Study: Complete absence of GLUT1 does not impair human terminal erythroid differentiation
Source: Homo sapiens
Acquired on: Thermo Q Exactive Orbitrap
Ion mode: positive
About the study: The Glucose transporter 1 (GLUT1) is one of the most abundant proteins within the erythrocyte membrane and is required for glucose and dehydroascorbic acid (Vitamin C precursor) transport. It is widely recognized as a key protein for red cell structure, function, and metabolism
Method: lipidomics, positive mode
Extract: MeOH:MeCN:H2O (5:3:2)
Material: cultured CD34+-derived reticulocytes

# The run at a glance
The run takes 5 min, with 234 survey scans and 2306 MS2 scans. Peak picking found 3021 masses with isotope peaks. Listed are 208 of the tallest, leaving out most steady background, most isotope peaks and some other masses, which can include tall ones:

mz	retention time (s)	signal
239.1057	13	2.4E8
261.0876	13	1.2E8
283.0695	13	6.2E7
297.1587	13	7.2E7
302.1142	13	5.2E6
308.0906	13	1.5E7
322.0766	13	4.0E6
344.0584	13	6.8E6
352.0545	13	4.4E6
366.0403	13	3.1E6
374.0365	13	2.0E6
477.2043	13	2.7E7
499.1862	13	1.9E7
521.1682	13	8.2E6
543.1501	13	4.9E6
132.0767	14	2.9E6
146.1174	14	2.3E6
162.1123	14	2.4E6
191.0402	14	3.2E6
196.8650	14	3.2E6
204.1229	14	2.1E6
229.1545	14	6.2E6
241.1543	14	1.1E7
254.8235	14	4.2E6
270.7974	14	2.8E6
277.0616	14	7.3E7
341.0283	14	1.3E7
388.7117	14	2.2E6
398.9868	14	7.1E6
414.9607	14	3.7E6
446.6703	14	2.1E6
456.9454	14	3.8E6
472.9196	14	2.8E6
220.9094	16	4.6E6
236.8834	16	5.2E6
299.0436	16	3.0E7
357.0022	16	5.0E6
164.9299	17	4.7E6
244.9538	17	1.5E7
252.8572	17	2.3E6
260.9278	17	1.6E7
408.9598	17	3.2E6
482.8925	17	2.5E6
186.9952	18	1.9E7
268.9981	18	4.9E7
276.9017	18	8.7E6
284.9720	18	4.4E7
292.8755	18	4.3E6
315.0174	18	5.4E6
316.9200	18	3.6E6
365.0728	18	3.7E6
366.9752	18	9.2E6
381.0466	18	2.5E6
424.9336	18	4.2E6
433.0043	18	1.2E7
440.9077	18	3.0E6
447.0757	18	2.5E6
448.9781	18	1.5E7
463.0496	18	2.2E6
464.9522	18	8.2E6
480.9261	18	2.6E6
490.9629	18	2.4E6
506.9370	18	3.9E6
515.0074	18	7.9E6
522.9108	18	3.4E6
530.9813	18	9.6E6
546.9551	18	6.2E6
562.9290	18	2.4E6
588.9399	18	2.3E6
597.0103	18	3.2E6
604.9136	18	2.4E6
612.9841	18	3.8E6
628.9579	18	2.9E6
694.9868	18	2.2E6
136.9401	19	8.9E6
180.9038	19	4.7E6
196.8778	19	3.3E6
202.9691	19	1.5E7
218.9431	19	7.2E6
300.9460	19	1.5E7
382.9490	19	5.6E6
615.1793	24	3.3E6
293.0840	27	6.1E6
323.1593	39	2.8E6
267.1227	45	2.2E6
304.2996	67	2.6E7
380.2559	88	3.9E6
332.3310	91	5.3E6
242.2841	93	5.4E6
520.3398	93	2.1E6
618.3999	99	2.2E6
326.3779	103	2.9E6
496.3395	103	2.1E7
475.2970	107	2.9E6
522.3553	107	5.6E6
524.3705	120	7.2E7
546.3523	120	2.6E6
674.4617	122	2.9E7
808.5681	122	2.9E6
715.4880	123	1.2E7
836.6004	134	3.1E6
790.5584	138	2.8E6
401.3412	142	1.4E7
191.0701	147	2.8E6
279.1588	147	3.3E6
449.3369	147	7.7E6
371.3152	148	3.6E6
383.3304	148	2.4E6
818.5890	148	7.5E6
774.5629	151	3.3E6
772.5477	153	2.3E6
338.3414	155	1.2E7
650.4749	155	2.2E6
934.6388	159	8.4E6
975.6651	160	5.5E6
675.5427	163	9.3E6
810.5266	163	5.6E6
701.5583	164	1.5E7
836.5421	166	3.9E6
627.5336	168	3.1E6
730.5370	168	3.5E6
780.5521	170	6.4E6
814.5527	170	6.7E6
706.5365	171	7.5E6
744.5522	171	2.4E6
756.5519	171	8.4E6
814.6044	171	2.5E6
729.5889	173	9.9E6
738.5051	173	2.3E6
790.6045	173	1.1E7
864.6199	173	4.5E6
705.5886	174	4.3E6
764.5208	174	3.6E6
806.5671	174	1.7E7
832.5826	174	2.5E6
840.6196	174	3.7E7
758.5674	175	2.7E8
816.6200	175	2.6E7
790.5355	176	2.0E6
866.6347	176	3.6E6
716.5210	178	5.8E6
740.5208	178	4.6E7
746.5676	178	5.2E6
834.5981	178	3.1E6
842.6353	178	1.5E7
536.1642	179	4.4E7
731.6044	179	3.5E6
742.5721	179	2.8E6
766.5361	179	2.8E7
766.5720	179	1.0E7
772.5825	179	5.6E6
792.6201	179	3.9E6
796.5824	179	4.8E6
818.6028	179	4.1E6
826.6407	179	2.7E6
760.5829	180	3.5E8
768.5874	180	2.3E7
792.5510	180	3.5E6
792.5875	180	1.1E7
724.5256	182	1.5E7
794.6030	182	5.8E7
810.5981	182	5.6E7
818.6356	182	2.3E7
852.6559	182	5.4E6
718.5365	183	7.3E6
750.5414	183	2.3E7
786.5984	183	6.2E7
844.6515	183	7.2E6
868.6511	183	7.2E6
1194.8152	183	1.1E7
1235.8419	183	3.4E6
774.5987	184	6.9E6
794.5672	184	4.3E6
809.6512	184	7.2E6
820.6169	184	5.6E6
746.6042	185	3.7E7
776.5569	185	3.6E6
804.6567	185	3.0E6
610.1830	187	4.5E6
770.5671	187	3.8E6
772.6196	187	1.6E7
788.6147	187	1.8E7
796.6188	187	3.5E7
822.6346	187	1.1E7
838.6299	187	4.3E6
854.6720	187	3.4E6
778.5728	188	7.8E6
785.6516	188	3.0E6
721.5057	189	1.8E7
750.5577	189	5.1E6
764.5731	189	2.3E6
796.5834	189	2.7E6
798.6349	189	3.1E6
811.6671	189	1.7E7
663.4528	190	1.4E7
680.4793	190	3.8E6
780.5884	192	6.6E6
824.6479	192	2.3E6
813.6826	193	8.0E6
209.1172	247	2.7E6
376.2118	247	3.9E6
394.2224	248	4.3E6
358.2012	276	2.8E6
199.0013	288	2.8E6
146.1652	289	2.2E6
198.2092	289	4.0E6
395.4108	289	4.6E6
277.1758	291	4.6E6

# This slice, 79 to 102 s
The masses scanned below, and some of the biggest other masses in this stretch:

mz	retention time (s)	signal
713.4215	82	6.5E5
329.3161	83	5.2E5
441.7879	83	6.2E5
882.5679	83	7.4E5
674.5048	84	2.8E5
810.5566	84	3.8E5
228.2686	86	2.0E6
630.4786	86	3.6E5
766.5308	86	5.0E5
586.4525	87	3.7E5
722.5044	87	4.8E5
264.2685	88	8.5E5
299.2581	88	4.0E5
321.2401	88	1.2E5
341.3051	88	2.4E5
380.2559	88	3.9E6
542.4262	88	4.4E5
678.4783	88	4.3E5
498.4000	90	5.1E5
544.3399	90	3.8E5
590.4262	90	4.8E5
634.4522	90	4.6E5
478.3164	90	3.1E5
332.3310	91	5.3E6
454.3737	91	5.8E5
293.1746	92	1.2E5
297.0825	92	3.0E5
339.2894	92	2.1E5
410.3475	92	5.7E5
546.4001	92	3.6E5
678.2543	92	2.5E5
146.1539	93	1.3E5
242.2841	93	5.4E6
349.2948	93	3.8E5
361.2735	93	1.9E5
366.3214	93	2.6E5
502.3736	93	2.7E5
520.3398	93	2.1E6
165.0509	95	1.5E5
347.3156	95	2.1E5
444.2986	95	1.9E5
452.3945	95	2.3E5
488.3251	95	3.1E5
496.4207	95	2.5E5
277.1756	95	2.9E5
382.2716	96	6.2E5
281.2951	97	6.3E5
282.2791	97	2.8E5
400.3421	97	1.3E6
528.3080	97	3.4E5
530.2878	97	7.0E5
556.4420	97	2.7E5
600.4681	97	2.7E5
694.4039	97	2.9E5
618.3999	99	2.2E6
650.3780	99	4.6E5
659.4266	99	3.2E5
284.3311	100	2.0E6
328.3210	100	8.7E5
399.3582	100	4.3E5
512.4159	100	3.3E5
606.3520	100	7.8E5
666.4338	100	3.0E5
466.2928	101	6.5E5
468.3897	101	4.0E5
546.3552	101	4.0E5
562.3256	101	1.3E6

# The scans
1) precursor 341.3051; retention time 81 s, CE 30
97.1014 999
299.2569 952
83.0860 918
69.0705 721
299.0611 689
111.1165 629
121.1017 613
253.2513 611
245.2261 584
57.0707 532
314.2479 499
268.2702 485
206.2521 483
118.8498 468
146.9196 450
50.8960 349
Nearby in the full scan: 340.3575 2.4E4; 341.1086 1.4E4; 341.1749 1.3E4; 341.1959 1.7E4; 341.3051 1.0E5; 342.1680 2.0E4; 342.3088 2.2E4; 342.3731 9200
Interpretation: Composition C21H41O3+; not identified further. Estimated probability 0.90.
Peak formulas, by exact mass:
57.0707 = C4H9+
69.0705 = C5H9+
83.0860 = C6H11+
97.1014 = C7H13+
111.1165 = C8H15+
121.1017 = C9H13+
245.2261 = C18H29+

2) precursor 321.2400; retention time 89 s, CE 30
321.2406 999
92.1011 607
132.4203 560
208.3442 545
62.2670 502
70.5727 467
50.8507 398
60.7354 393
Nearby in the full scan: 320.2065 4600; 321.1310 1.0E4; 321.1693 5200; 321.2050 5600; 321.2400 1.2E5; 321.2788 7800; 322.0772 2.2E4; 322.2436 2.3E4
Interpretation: Composition C18H34NaO3+; not identified further. Another ion of the same compound would help confirm this. Some main peaks are unassigned, so the spectrum may be mixed.

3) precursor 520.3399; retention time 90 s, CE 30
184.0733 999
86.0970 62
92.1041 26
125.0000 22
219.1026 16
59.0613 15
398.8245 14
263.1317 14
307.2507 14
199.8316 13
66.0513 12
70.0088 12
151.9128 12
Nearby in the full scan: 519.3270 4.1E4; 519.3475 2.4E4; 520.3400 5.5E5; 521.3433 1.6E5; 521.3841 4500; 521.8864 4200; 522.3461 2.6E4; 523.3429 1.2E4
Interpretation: Likely the lipid LPC 18:2 (C26H50NO7P, [M+H]+). Estimated probability 0.83.
Peak formulas, by exact mass:
86.0970 = C5H12N+
184.0733 = C5H15NO4P+

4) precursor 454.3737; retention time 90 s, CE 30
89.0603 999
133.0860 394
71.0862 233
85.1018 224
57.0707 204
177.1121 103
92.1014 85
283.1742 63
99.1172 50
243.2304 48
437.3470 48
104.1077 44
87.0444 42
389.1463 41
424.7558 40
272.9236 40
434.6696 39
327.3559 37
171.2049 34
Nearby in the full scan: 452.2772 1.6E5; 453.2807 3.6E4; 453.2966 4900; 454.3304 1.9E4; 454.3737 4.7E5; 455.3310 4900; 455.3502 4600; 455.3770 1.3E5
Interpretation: Tentatively CCCCCCCCCCCOCCOCCOCCOCCOCCOCCO or a related isomer (C23H48O7, [M+NH4]+). Estimated probability 0.66. Class: Organooxygen compounds.
Peak formulas, by exact mass:
57.0707 = C4H9+
71.0862 = C5H11+
85.1018 = C6H13+
87.0444 = C4H7O2+
89.0603 = C4H9O2+
99.1172 = C7H15+
133.0860 = C6H13O3+
177.1121 = C8H17O4+
437.3470 = C23H49O7+

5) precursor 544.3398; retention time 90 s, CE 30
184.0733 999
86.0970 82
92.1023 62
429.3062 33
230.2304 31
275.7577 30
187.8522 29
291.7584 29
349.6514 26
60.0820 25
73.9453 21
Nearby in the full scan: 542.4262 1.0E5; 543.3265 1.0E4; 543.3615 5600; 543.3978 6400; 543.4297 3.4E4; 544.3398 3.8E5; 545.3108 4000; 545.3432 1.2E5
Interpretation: Likely the lipid LPC 20:4 (C28H50NO7P, [M+H]+). Estimated probability 0.74.
Peak formulas, by exact mass:
86.0970 = C5H12N+
184.0733 = C5H15NO4P+

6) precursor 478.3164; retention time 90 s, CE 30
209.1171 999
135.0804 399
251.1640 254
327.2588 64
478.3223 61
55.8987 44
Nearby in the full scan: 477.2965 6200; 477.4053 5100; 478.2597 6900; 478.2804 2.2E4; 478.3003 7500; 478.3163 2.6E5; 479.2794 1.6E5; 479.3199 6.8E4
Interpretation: Tentatively CC(C)OCC(O)COc1ccc(C(C)(C)c2ccc(OCC(O)COC(C)C)cc2)cc1 (C27H40O6, [M+NH4]+). Estimated probability 0.60. Class: Benzene and substituted derivatives.
Peak formulas, by exact mass:
135.0804 = C9H11O+
209.1171 = C12H17O3+
251.1640 = C15H23O3+
478.3223 = C27H44NO6+ (precursor)
Possible structures for C27H40O6 [M+NH4]+ (probability):
0.60 CC(C)OCC(O)COc1ccc(C(C)(C)c2ccc(OCC(O)COC(C)C)cc2)cc1
0.40 not listed

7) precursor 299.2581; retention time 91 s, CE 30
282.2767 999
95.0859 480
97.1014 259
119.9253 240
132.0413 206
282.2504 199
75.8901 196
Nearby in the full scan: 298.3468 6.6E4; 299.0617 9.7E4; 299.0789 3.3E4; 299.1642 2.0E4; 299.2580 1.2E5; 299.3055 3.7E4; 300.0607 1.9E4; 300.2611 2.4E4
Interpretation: Ion formula probably C18H35O3+. The spectrum may be mixed.

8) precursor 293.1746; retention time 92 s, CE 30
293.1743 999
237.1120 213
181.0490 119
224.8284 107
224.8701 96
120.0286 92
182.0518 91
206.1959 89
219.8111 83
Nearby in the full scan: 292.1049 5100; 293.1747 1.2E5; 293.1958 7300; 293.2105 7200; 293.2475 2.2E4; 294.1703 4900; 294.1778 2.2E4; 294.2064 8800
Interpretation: Ion formula probably C17H25O4+.

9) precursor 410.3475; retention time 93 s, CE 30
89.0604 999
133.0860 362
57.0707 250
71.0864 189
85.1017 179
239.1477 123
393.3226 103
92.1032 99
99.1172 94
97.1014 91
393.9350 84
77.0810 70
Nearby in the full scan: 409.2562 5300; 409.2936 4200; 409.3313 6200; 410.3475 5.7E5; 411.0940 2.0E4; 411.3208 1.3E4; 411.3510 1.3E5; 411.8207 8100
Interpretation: Tentatively 2-[2-[2-[2-(2-undecoxyethoxy)ethoxy]ethoxy]ethoxy]ethanol, CCCCCCCCCCCOCCOCCOCCOCCOCCO or a related isomer (C21H44O6, [M+NH4]+). Estimated probability 0.57. Class: Organooxygen compounds.
Peak formulas, by exact mass:
57.0707 = C4H9+
71.0864 = C5H11+
85.1017 = C6H13+
97.1014 = C7H13+
99.1172 = C7H15+
393.3226 = C21H45O6+

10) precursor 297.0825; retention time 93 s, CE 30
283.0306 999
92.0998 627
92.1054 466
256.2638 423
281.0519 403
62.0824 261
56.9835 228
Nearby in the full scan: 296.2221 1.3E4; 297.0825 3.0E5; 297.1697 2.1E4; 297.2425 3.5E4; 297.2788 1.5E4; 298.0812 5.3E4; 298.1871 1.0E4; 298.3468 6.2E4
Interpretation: Reads as metal adduct ion. A better scan would help confirm this. Estimated probability 0.75.

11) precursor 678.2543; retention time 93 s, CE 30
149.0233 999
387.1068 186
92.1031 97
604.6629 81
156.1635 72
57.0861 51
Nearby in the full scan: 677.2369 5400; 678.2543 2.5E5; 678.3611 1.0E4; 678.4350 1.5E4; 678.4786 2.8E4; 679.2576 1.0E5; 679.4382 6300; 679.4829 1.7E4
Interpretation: C36H40NO12+; most likely C36H36O12 as [M+NH4]+. No structure assigned. Estimated probability 0.75.
Peak formulas, by exact mass:
149.0233 = C8H5O3+
387.1068 = C20H19O8+
Possible structures for C36H36O12 [M+NH4]+ (probability):
0.49 O=C1OCCCCOC(=O)c2ccc(cc2)C(=O)OCCCCOC(=O)c2ccc(cc2)C(=O)OCCCCOC(=O)c2ccc1cc2
0.51 not listed

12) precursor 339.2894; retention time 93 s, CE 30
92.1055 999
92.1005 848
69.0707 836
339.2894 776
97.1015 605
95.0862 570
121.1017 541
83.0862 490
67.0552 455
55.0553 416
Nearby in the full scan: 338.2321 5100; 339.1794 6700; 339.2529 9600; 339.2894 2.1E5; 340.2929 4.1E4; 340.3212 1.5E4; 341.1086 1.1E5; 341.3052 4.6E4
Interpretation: Composition C21H39O3+; not identified further. Estimated probability 1.00.
Peak formulas, by exact mass:
55.0553 = C4H7+
67.0552 = C5H7+
69.0707 = C5H9+
83.0862 = C6H11+
95.0862 = C7H11+
97.1015 = C7H13+
121.1017 = C9H13+
339.2894 = C21H39O3+ (precursor)

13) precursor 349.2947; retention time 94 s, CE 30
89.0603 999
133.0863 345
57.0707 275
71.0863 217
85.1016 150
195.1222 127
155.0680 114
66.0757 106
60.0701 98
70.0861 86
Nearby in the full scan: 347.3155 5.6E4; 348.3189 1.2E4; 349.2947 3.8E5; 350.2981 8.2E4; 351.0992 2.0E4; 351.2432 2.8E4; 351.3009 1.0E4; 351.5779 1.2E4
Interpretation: [M+H]+ of C19H40O5; probably 2-[2-[2-(2-undecoxyethoxy)ethoxy]ethoxy]ethanol, CCCCCCCCCCCOCCOCCOCCOCCO or a near isomer. Estimated probability 0.70. Class: Organooxygen compounds.
Peak formulas, by exact mass:
57.0707 = C4H9+
71.0863 = C5H11+
85.1016 = C6H13+

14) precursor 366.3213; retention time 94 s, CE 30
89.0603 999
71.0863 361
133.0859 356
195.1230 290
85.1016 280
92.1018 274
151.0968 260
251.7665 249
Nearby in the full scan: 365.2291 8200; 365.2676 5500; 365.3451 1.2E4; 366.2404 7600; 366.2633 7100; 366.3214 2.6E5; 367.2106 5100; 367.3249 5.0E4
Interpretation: Elutes with scan 13, and together they fit one molecule, C19H40O5, as [M+H]+ there and [M+NH4]+ here. Tentatively 2-[2-[2-(2-undecoxyethoxy)ethoxy]ethoxy]ethanol, CCCCCCCCCCCOCCOCCOCCOCCO or a related isomer (C19H40O5, [M+NH4]+). Estimated probability 0.64. Class: Organooxygen compounds.
Peak formulas, by exact mass:
71.0863 = C5H11+
85.1016 = C6H13+
151.0968 = C6H15O4+
195.1230 = C8H19O5+

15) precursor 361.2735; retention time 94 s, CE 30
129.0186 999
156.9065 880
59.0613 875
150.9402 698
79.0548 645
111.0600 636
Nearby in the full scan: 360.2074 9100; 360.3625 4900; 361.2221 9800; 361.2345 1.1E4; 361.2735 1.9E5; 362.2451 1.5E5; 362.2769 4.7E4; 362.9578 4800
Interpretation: Composition C23H37O3+; not identified further. A better scan would help confirm this. Some main peaks are unassigned, so the spectrum may be mixed.

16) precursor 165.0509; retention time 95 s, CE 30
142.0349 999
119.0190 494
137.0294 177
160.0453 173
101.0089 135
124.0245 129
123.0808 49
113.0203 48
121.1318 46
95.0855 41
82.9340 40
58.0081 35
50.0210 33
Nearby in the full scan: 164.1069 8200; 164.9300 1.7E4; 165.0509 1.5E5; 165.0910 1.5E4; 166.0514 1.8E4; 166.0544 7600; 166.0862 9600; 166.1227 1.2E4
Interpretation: Reads as magnesium adduct ion (MgC6H9N2O2+). Estimated probability 0.94.

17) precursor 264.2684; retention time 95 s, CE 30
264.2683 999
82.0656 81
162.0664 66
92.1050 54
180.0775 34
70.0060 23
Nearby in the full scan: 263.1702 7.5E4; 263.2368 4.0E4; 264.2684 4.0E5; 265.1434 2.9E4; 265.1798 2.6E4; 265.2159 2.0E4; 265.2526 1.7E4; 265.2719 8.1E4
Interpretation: Ion formula probably C18H34N+.

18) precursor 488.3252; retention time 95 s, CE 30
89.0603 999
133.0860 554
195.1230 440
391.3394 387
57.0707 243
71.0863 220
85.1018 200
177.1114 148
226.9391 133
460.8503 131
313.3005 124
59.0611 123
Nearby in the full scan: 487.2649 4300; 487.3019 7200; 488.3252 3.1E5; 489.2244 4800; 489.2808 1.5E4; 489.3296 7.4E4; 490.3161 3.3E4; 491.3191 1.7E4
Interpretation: Tentatively CCCCCCCCCCCCCCOCCOCCOCCOCCOS(=O)(=O)O or a related isomer (C22H46O8S, [M+NH4]+). Estimated probability 0.63. Class: Organic sulfuric acids and derivatives.
Peak formulas, by exact mass:
57.0707 = C4H9+
71.0863 = C5H11+
85.1018 = C6H13+
89.0603 = C4H9O2+
133.0860 = C6H13O3+
195.1230 = C8H19O5+

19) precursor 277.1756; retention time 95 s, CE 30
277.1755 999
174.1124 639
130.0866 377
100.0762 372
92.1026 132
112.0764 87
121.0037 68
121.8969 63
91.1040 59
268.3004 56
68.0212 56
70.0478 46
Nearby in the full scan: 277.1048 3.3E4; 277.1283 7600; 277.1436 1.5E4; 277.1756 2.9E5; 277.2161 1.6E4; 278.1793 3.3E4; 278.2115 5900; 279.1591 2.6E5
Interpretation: Ion formula probably C12H25N2O5+. Estimated probability 0.81.
Peak formulas, by exact mass:
100.0762 = C5H10NO+
112.0764 = C6H10NO+
130.0866 = C6H12NO2+
174.1124 = C8H16NO3+
277.1755 = C12H25N2O5+ (precursor)

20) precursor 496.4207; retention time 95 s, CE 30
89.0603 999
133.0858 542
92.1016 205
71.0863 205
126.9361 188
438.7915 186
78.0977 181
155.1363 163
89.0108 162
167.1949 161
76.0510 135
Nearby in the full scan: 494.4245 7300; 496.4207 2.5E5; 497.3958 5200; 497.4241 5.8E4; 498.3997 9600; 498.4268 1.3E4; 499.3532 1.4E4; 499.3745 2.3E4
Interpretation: Tentatively 3,6,9,12,15,18-Hexaoxadotriacontan-1-ol, CCCCCCCCCCCCCCOCCOCCOCCOCCOCCOCCO or a related isomer (C26H54O7, [M+NH4]+). Estimated probability 0.53. Class: Organooxygen compounds. A better scan would help confirm this.
Peak formulas, by exact mass:
71.0863 = C5H11+

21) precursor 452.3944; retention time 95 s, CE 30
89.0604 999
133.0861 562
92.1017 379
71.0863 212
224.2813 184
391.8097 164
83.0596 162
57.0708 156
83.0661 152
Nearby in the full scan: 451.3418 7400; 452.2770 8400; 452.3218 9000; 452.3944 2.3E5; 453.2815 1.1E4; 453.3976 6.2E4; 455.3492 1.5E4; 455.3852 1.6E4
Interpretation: Ion formula probably C24H54NO6+. Estimated probability 0.63.
Peak formulas, by exact mass:
57.0708 = C4H9+
71.0863 = C5H11+
Possible structures for C24H50O6 [M+NH4]+ (probability):
0.20 CCCCCCCCCCCCCCOCCOCCOCCOCCOCCO
0.80 not listed

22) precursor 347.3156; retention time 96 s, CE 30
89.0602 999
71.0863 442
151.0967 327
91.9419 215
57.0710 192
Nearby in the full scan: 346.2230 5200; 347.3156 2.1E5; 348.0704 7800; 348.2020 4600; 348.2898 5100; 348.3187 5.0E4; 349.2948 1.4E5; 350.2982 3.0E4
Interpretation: [M+H]+ of C20H42O4; probably 2-[2-(2-tetradecoxyethoxy)ethoxy]ethanol, CCCCCCCCCCCCCCOCCOCCOCCO or a near isomer. Estimated probability 0.72. Class: Organooxygen compounds.
Peak formulas, by exact mass:
57.0710 = C4H9+
71.0863 = C5H11+
151.0967 = C6H15O4+

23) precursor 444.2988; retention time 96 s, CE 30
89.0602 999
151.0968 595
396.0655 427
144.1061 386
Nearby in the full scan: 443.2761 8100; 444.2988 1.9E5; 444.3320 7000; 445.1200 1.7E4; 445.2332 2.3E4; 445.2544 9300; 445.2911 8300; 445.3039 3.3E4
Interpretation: Ion formula probably C20H46NO7S+. Estimated probability 0.54.
Peak formulas, by exact mass:
89.0602 = C4H9O2+
151.0968 = C6H15O4+
Possible structures for C20H42O7S [M+NH4]+ (probability):
0.48 2-[2-(2-tetradecoxyethoxy)ethoxy]ethyl hydrogen sulfate, CCCCCCCCCCCCCCOCCOCCOCCOS(=O)(=O)O
0.52 not listed

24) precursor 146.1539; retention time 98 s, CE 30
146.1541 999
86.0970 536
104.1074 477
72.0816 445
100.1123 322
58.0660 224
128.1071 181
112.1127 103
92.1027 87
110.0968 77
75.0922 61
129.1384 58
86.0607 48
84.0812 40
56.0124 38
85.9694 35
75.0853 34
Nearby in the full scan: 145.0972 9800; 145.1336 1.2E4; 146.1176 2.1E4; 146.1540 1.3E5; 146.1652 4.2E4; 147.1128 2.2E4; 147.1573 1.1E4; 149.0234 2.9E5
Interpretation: C8H20NO+; most likely C8H19NO as [M+H]+. No structure assigned. Estimated probability 0.86. Class: Organonitrogen compounds.
Peak formulas, by exact mass:
58.0660 = C3H8N+
72.0816 = C4H10N+
84.0812 = C5H10N+
86.0970 = C5H12N+
100.1123 = C6H14N+
104.1074 = C5H14NO+
112.1127 = C7H14N+
146.1541 = C8H20NO+ (precursor)

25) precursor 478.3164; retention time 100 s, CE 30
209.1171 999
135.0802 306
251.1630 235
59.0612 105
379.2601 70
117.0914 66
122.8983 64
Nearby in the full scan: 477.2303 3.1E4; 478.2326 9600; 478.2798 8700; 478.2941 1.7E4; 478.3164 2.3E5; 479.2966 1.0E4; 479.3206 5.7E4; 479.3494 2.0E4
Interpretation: Tentatively CC(C)OCC(O)COc1ccc(C(C)(C)c2ccc(OCC(O)COC(C)C)cc2)cc1 (C27H40O6, [M+NH4]+). Estimated probability 0.59. Class: Benzene and substituted derivatives.
Peak formulas, by exact mass:
117.0914 = C6H13O2+
135.0802 = C9H11O+
209.1171 = C12H17O3+
Possible structures for C27H40O6 [M+NH4]+ (probability):
0.59 CC(C)OCC(O)COc1ccc(C(C)(C)c2ccc(OCC(O)COC(C)C)cc2)cc1
0.41 not listed

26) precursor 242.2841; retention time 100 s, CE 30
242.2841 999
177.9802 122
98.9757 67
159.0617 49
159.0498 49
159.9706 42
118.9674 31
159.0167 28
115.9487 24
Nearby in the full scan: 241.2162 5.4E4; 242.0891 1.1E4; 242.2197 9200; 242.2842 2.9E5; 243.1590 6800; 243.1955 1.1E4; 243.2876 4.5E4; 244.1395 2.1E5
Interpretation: Composition C16H36N+; not identified further. A better scan would help confirm this.

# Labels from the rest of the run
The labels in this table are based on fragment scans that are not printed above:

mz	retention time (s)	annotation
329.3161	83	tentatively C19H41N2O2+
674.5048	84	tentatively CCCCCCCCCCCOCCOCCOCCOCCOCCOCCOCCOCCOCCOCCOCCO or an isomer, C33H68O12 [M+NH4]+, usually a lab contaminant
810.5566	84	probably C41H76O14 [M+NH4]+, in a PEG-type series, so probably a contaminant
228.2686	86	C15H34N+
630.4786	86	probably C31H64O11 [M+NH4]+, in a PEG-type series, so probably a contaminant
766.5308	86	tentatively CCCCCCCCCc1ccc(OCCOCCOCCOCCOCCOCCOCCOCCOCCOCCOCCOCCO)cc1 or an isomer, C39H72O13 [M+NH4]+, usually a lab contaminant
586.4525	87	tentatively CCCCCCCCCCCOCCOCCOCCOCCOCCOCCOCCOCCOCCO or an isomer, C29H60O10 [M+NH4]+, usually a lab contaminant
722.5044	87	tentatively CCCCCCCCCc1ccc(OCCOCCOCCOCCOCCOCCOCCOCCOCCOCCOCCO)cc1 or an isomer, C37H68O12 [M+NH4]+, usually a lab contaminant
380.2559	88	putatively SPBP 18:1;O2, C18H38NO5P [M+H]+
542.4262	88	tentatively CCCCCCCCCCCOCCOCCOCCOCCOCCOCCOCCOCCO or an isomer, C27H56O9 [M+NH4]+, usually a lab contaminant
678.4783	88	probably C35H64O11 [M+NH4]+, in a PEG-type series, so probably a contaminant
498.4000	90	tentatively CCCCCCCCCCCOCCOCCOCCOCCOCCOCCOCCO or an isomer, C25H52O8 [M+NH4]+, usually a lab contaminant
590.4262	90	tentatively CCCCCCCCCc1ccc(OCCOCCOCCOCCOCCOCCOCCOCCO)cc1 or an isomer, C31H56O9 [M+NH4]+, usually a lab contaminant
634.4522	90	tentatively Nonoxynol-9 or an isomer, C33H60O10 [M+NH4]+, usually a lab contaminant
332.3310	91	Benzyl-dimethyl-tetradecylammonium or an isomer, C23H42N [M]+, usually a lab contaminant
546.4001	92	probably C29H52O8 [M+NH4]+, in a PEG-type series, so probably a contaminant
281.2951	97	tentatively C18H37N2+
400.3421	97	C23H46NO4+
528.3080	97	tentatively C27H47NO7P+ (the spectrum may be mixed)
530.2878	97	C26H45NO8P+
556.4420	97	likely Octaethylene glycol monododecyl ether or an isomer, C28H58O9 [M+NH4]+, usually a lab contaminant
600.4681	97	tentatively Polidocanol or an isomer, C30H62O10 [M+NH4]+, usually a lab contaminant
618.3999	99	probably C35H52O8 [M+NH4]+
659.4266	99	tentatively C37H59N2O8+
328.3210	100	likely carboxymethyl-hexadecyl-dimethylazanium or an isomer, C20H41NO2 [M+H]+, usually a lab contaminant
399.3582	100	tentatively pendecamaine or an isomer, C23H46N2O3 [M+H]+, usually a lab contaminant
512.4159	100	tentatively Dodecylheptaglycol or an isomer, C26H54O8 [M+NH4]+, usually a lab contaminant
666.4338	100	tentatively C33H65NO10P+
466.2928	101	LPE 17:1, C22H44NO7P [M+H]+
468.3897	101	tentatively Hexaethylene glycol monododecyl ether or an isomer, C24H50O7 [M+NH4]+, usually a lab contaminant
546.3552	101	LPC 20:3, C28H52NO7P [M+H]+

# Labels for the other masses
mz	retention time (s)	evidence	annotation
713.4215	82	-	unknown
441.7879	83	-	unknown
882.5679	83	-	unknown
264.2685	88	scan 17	tentatively C18H34N+
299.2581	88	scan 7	tentatively C18H35O3+ (the spectrum may be mixed)
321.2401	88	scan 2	probably C18H34NaO3+ (the spectrum may be mixed)
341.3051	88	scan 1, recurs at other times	C21H41O3+ (perhaps background, or a peak's tail)
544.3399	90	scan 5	likely LPC 20:4, C28H50NO7P [M+H]+
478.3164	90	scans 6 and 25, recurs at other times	tentatively CC(C)OCC(O)COc1ccc(C(C)(C)c2ccc(OCC(O)COC(C)C)cc2)cc1, C27H40O6 [M+NH4]+, usually a lab contaminant (perhaps background, or a peak's tail)
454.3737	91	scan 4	tentatively CCCCCCCCCCCOCCOCCOCCOCCOCCOCCO or an isomer, C23H48O7 [M+NH4]+, usually a lab contaminant
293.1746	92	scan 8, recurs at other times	tentatively C17H25O4+ (perhaps background, or a peak's tail)
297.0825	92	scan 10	probably a metal adduct ion
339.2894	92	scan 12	C21H39O3+
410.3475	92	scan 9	tentatively 2-[2-[2-[2-(2-undecoxyethoxy)ethoxy]ethoxy]ethoxy]ethanol or an isomer, C21H44O6 [M+NH4]+, usually a lab contaminant
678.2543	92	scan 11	probably C36H36O12 [M+NH4]+
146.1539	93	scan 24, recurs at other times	probably C8H19NO [M+H]+ (perhaps background, or a peak's tail)
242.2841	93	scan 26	probably C16H36N+
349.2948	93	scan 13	likely 2-[2-[2-(2-undecoxyethoxy)ethoxy]ethoxy]ethanol or an isomer, C19H40O5 [M+H]+, usually a lab contaminant
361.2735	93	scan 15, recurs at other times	probably C23H37O3+ (the spectrum may be mixed) (perhaps background, or a peak's tail)
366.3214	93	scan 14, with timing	probably [M+NH4]+ of the molecule that gives 349.2948 (C19H40O5), usually a lab contaminant
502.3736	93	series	likely an ethoxylated polymer, one of a series 44.026 Da apart in neutral mass
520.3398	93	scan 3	likely LPC 18:2, C26H50NO7P [M+H]+
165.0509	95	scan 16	probably a magnesium adduct ion
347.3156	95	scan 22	likely 2-[2-(2-tetradecoxyethoxy)ethoxy]ethanol or an isomer, C20H42O4 [M+H]+, usually a lab contaminant
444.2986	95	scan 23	tentatively C20H46NO7S+
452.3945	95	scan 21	tentatively C24H54NO6+
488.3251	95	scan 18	tentatively CCCCCCCCCCCCCCOCCOCCOCCOCCOS(=O)(=O)O or an isomer, C22H46O8S [M+NH4]+, usually a lab contaminant
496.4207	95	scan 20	tentatively 3,6,9,12,15,18-Hexaoxadotriacontan-1-ol or an isomer, C26H54O7 [M+NH4]+, usually a lab contaminant
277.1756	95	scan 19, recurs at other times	tentatively C12H25N2O5+ (perhaps background, or a peak's tail)
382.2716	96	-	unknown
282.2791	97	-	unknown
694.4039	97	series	likely an ethoxylated polymer, one of a series 44.026 Da apart in neutral mass
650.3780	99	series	likely an ethoxylated polymer, one of a series 44.026 Da apart in neutral mass
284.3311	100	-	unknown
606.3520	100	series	likely an ethoxylated polymer, one of a series 44.026 Da apart in neutral mass
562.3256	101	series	likely an ethoxylated polymer, one of a series 44.026 Da apart in neutral mass

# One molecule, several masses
- At 93 s, 2 masses probably come from one molecule, likely 2-[2-[2-(2-undecoxyethoxy)ethoxy]ethoxy]ethanol or an isomer (C19H40O5), usually a lab contaminant: 349.2948 [M+H]+ and 366.3214 [M+NH4]+.